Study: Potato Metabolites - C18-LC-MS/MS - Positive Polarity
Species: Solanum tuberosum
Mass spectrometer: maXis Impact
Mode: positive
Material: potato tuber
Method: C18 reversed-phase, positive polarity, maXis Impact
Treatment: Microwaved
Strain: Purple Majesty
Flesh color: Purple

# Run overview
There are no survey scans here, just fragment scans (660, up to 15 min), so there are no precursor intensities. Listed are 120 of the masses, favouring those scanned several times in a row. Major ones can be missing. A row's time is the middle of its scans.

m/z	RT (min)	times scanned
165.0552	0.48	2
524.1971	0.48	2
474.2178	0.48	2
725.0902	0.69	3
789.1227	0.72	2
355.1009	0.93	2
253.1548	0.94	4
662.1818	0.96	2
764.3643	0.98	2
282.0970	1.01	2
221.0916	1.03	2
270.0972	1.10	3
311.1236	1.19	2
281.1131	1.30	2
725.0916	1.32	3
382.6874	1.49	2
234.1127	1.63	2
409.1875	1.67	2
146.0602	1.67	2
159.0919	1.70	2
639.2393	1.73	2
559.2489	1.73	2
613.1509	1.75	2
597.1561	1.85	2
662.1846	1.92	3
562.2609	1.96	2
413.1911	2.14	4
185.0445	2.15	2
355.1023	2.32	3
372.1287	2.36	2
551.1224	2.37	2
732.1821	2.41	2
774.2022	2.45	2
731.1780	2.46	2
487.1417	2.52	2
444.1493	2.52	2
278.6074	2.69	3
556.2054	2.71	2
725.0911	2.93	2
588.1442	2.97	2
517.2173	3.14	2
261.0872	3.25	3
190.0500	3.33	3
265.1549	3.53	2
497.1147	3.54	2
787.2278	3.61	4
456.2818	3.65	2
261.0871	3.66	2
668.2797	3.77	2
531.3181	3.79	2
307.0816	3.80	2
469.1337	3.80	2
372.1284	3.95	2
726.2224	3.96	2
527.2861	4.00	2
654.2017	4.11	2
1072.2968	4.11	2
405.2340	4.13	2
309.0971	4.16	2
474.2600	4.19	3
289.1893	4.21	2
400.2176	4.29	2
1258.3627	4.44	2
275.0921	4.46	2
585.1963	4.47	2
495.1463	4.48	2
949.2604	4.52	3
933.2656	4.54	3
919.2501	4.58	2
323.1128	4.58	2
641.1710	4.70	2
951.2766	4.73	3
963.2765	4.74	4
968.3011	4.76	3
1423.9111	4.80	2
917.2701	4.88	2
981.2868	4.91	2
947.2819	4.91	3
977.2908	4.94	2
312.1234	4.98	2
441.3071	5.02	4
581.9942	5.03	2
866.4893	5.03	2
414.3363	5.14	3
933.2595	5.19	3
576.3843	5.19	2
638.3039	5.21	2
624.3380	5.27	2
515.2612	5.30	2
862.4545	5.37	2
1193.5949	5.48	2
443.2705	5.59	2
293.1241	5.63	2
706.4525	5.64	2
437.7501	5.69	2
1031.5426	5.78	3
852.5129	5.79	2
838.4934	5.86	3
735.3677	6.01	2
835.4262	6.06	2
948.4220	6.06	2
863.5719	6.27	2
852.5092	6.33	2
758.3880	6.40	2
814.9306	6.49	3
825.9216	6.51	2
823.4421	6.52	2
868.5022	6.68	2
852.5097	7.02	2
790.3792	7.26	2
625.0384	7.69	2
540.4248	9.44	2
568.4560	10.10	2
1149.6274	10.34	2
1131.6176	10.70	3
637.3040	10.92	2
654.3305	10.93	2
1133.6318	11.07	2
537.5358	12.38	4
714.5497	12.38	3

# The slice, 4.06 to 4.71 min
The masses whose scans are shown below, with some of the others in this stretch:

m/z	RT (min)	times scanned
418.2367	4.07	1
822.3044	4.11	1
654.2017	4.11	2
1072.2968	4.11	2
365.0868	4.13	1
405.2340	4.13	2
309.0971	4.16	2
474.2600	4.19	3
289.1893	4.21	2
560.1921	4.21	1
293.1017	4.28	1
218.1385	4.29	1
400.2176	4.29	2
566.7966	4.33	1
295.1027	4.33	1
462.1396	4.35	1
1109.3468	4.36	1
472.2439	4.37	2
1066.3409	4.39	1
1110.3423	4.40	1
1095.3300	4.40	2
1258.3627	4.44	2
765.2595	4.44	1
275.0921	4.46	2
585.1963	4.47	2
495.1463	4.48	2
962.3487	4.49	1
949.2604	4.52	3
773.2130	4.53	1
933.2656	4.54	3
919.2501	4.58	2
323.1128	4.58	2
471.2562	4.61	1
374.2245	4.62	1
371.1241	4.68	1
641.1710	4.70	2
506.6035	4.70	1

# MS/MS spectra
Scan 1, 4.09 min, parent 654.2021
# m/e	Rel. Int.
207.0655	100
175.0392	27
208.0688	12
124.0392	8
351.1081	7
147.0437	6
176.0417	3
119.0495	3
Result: Ion formula probably C29H36NO16+. (p = 0.69)

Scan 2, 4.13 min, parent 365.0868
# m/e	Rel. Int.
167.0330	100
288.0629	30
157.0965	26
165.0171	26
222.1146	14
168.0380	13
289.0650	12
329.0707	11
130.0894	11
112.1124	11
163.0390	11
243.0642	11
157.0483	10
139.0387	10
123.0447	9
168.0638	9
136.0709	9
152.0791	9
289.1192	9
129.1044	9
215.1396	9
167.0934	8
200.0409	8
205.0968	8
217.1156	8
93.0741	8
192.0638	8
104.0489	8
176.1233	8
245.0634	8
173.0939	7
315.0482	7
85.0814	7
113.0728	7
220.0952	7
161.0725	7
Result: Ion formula probably C17H17O9+. (p = 0.53)

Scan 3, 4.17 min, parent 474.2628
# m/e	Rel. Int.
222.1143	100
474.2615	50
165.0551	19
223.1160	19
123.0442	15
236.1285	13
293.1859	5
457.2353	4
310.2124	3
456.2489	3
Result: Likely Di-dihydrocaffeoyl spermidine, O=C(CCc1ccc(O)c(O)c1)NCCCCNCCCNC(=O)CCc1ccc(O)c(O)c1 (C25H35N3O6, [M+H]+). (p = 0.80).
Candidates for C25H35N3O6 [M+H]+, with the chance of each: Di-dihydrocaffeoyl spermidine, O=C(CCc1ccc(O)c(O)c1)NCCCCNCCCNC(=O)CCc1ccc(O)c(O)c1 (0.80) | NCCCCN(CCCNC(=O)CCc1ccc(O)c(O)c1)C(=O)CCc1ccc(O)c(O)c1 (0.06) | NCCCNCCCCN(C(=O)CCc1ccc(O)c(O)c1)C(=O)CCc1ccc(O)c(O)c1 (0.03) | NCCCN(CCCCNC(=O)CCc1ccc(O)c(O)c1)C(=O)CCc1ccc(O)c(O)c1 (0.03) | other (0.08)

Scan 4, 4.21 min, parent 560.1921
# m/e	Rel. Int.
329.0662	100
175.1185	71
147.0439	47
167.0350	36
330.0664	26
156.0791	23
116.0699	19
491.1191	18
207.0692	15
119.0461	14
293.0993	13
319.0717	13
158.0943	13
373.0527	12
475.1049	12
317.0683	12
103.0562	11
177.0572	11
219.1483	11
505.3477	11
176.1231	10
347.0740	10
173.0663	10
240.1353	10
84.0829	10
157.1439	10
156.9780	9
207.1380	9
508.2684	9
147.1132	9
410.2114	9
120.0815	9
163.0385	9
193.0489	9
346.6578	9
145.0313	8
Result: Low-mass fragments fit 157.1439 C7H17N4+, 120.0815 C8H10N+, 116.0699 C5H10NO2+.

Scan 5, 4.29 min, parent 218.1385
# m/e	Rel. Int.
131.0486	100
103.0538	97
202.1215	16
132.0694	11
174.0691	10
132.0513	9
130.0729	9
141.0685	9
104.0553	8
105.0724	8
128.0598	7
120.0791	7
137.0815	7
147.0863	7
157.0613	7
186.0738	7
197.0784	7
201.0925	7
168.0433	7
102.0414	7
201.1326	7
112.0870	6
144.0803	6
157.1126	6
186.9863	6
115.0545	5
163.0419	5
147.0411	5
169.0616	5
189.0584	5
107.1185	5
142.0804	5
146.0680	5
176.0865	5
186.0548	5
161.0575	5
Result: Ion formula probably C10H20NO4+. (p = 0.55)

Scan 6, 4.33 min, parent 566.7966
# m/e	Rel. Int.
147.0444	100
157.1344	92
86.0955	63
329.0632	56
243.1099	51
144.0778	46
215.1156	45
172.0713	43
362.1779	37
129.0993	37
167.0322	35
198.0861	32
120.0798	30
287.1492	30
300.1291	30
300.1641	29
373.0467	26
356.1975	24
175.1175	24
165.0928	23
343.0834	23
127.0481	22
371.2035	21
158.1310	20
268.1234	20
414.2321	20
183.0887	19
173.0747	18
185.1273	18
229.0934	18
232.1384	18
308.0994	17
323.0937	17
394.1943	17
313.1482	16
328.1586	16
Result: Low-mass fragments fit 157.1344 C8H17N2O+, 86.0955 C5H12N+.

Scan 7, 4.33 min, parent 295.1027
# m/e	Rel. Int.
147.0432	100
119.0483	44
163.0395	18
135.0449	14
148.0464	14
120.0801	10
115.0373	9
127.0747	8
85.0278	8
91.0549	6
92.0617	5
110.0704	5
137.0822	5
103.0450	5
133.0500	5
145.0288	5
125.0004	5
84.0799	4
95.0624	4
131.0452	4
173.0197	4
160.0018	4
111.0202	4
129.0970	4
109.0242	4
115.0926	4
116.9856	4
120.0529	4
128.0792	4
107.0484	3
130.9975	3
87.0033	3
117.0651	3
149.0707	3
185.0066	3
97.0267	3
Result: Ion formula probably C11H19O9+. (p = 0.55)

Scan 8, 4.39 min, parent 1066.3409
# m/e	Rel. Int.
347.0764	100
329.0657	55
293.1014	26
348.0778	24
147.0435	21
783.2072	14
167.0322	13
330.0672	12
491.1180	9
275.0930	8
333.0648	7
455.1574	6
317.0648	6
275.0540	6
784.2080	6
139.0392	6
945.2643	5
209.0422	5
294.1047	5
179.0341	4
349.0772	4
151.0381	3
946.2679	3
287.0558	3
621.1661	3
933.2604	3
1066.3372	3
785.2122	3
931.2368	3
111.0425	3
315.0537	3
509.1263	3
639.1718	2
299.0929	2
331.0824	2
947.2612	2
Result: Ion formula probably C48H60NO26+. (p = 0.70)

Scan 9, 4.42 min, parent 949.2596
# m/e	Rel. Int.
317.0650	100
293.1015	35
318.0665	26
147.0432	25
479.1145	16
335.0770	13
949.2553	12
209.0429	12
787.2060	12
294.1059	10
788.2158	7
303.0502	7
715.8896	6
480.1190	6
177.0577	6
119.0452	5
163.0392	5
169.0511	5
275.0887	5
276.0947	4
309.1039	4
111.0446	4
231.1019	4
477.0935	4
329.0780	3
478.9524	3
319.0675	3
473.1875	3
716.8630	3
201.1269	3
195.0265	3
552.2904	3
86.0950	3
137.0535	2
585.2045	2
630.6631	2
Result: Tentatively COc1cc(-c2[o+]c3cc(O)cc(OC4OC(CO)C(O)C(O)C4O)c3cc2OC2OC(COC3OC(C)C(OC(=O)C=Cc4ccc(O)c(O)c4)C(O)C3O)C(O)C(O)C2O)cc(O)c1O or a related isomer (C43H49O24, [M]+). (p = 0.52). Class: Flavonoids.
Candidates for C43H49O24 [M]+, with the chance of each: COc1cc(-c2[o+]c3cc(O)cc(OC4OC(CO)C(O)C(O)C4O)c3cc2OC2OC(COC3OC(C)C(OC(=O)C=Cc4ccc(O)c(O)c4)C(O)C3O)C(O)C(O)C2O)cc(O)c1O (0.38) | COc1cc(-c2[o+]c3cc(O)cc(OC4OC(CO)C(O)C(O)C4O)c3cc2OC2OC(COC3OC(C)C(O)C(O)C3O)C(O)C(OC(=O)C=Cc3ccc(O)c(O)c3)C2O)cc(O)c1O (0.06) | other (0.56)

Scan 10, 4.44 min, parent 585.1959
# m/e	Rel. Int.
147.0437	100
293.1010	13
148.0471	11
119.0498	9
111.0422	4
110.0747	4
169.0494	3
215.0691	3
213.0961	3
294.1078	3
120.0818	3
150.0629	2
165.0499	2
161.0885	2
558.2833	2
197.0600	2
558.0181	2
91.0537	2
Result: Ion formula probably C30H33O12+. (p = 0.76)

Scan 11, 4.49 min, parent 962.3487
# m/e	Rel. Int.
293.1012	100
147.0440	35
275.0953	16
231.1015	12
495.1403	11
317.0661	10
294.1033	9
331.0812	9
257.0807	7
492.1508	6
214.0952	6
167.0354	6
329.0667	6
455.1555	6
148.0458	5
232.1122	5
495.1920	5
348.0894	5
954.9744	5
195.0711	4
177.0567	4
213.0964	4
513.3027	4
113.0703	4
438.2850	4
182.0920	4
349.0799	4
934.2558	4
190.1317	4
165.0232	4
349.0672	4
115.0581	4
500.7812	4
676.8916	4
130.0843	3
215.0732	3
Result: C42H60NO24+; most likely C21H28O12 as [2M+NH4]+. No structure assigned. This ion alone may not settle the call. (p = 0.79)

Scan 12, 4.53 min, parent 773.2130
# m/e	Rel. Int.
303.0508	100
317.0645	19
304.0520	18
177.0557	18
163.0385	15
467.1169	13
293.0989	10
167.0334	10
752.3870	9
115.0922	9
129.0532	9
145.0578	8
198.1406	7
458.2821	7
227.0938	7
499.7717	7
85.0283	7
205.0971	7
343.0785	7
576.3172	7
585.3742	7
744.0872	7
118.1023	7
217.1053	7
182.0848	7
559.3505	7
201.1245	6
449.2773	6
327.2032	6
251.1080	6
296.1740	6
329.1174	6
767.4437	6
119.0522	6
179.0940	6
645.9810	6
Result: Tentatively Peruvianoside III, CC1OC(OCC2OC(Oc3c(-c4ccc(O)c(O)c4)oc4cc(O)cc(O)c4c3=O)C(OC3OC(CO)C(O)C(O)C3O)C(O)C2O)C(O)C(O)C1O or a related isomer (C33H40O21, [M+H]+). (p = 0.51).
Candidates for C33H40O21 [M+H]+, with the chance of each: Peruvianoside III, CC1OC(OCC2OC(Oc3c(-c4ccc(O)c(O)c4)oc4cc(O)cc(O)c4c3=O)C(OC3OC(CO)C(O)C(O)C3O)C(O)C2O)C(O)C(O)C1O (0.07) | quercetin 3-rutinoside-7-galactoside, CC1OC(OCC2OC(Oc3c(-c4ccc(O)c(O)c4)oc4cc(OC5OC(CO)C(O)C(O)C5O)cc(O)c4c3=O)C(O)C(O)C2O)C(O)C(O)C1O (0.03) | Quercetin 3-(2G-rhamnosylgentiobioside), CC1OC(OC2C(Oc3c(-c4ccc(O)c(O)c4)oc4cc(O)cc(O)c4c3=O)OC(COC3OC(CO)C(O)C(O)C3O)C(O)C2O)C(O)C(O)C1O (0.03) | other (0.87)

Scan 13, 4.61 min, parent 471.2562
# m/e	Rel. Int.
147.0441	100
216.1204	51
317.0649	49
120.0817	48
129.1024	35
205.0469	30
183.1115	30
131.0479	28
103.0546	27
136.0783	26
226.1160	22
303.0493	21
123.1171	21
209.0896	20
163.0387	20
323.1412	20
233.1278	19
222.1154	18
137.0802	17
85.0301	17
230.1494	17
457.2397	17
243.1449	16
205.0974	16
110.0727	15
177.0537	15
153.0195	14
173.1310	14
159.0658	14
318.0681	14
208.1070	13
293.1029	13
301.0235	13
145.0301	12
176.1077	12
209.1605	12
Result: Low-mass fragments fit 123.1171 C9H15+, 120.0817 C8H10N+, 103.0546 C8H7+.

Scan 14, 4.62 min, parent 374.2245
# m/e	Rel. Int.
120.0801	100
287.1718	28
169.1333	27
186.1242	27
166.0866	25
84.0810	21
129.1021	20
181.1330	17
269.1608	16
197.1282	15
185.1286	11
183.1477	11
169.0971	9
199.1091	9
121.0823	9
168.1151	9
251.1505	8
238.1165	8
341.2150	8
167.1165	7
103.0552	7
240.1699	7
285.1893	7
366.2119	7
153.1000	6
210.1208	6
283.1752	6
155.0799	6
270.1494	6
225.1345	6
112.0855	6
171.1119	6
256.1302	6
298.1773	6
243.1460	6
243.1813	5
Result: Low-mass fragments fit 103.0552 C8H7+, 84.0810 C5H10N+.

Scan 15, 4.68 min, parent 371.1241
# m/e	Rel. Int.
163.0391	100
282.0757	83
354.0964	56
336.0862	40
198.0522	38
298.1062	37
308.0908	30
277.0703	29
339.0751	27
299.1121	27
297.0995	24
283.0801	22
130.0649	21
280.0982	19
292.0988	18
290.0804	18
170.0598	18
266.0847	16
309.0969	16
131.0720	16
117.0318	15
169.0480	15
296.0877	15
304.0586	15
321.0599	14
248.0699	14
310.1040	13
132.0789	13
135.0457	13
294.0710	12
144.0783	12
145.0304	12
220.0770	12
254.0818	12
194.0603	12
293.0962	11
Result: Ion formula probably C19H19N2O6+. (p = 0.82).
Candidates for C19H15NO6 [M+NH4]+, with the chance of each: O=C(O)Cc1c[nH]c2ccc(OC(=O)C=Cc3ccc(O)c(O)c3)cc12 (in silico) (0.16) | other (0.84)

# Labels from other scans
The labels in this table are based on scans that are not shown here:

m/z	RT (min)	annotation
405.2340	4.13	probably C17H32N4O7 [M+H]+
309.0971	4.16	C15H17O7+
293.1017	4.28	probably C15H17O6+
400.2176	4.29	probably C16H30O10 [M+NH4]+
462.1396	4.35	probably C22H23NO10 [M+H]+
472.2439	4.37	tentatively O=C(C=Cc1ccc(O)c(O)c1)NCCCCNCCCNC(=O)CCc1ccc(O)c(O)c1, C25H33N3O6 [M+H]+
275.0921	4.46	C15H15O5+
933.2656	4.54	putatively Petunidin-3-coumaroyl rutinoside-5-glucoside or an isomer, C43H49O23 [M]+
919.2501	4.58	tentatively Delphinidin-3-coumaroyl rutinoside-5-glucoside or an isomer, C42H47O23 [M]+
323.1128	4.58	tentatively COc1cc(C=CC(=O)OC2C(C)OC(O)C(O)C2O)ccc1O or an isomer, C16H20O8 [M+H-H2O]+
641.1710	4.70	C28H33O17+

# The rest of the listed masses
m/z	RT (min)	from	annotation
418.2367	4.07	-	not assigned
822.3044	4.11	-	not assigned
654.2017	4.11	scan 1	tentatively C29H36NO16+
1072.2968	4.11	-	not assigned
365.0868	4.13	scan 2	tentatively C17H17O9+
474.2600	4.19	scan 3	likely Di-dihydrocaffeoyl spermidine, C25H35N3O6 [M+H]+
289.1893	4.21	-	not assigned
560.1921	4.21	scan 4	not assigned
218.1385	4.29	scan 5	tentatively C10H20NO4+
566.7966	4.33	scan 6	not assigned
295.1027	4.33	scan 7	tentatively C11H19O9+
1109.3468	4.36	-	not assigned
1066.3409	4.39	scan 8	tentatively C48H60NO26+
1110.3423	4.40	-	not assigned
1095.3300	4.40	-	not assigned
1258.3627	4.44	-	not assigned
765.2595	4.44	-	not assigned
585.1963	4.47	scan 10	tentatively C30H33O12+
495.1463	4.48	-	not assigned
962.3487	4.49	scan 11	probably C21H28O12 [2M+NH4]+
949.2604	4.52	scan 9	tentatively COc1cc(-c2[o+]c3cc(O)cc(OC4OC(CO)C(O)C(O)C4O)c3cc2OC2OC(COC3OC(C)C(OC(=O)C=Cc4ccc(O)c(O)c4)C(O)C3O)C(O)C(O)C2O)cc(O)c1O or an isomer, C43H49O24 [M]+
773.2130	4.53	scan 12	tentatively Peruvianoside III or an isomer, C33H40O21 [M+H]+
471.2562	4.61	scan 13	not assigned
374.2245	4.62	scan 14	not assigned
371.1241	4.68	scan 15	tentatively C19H19N2O6+
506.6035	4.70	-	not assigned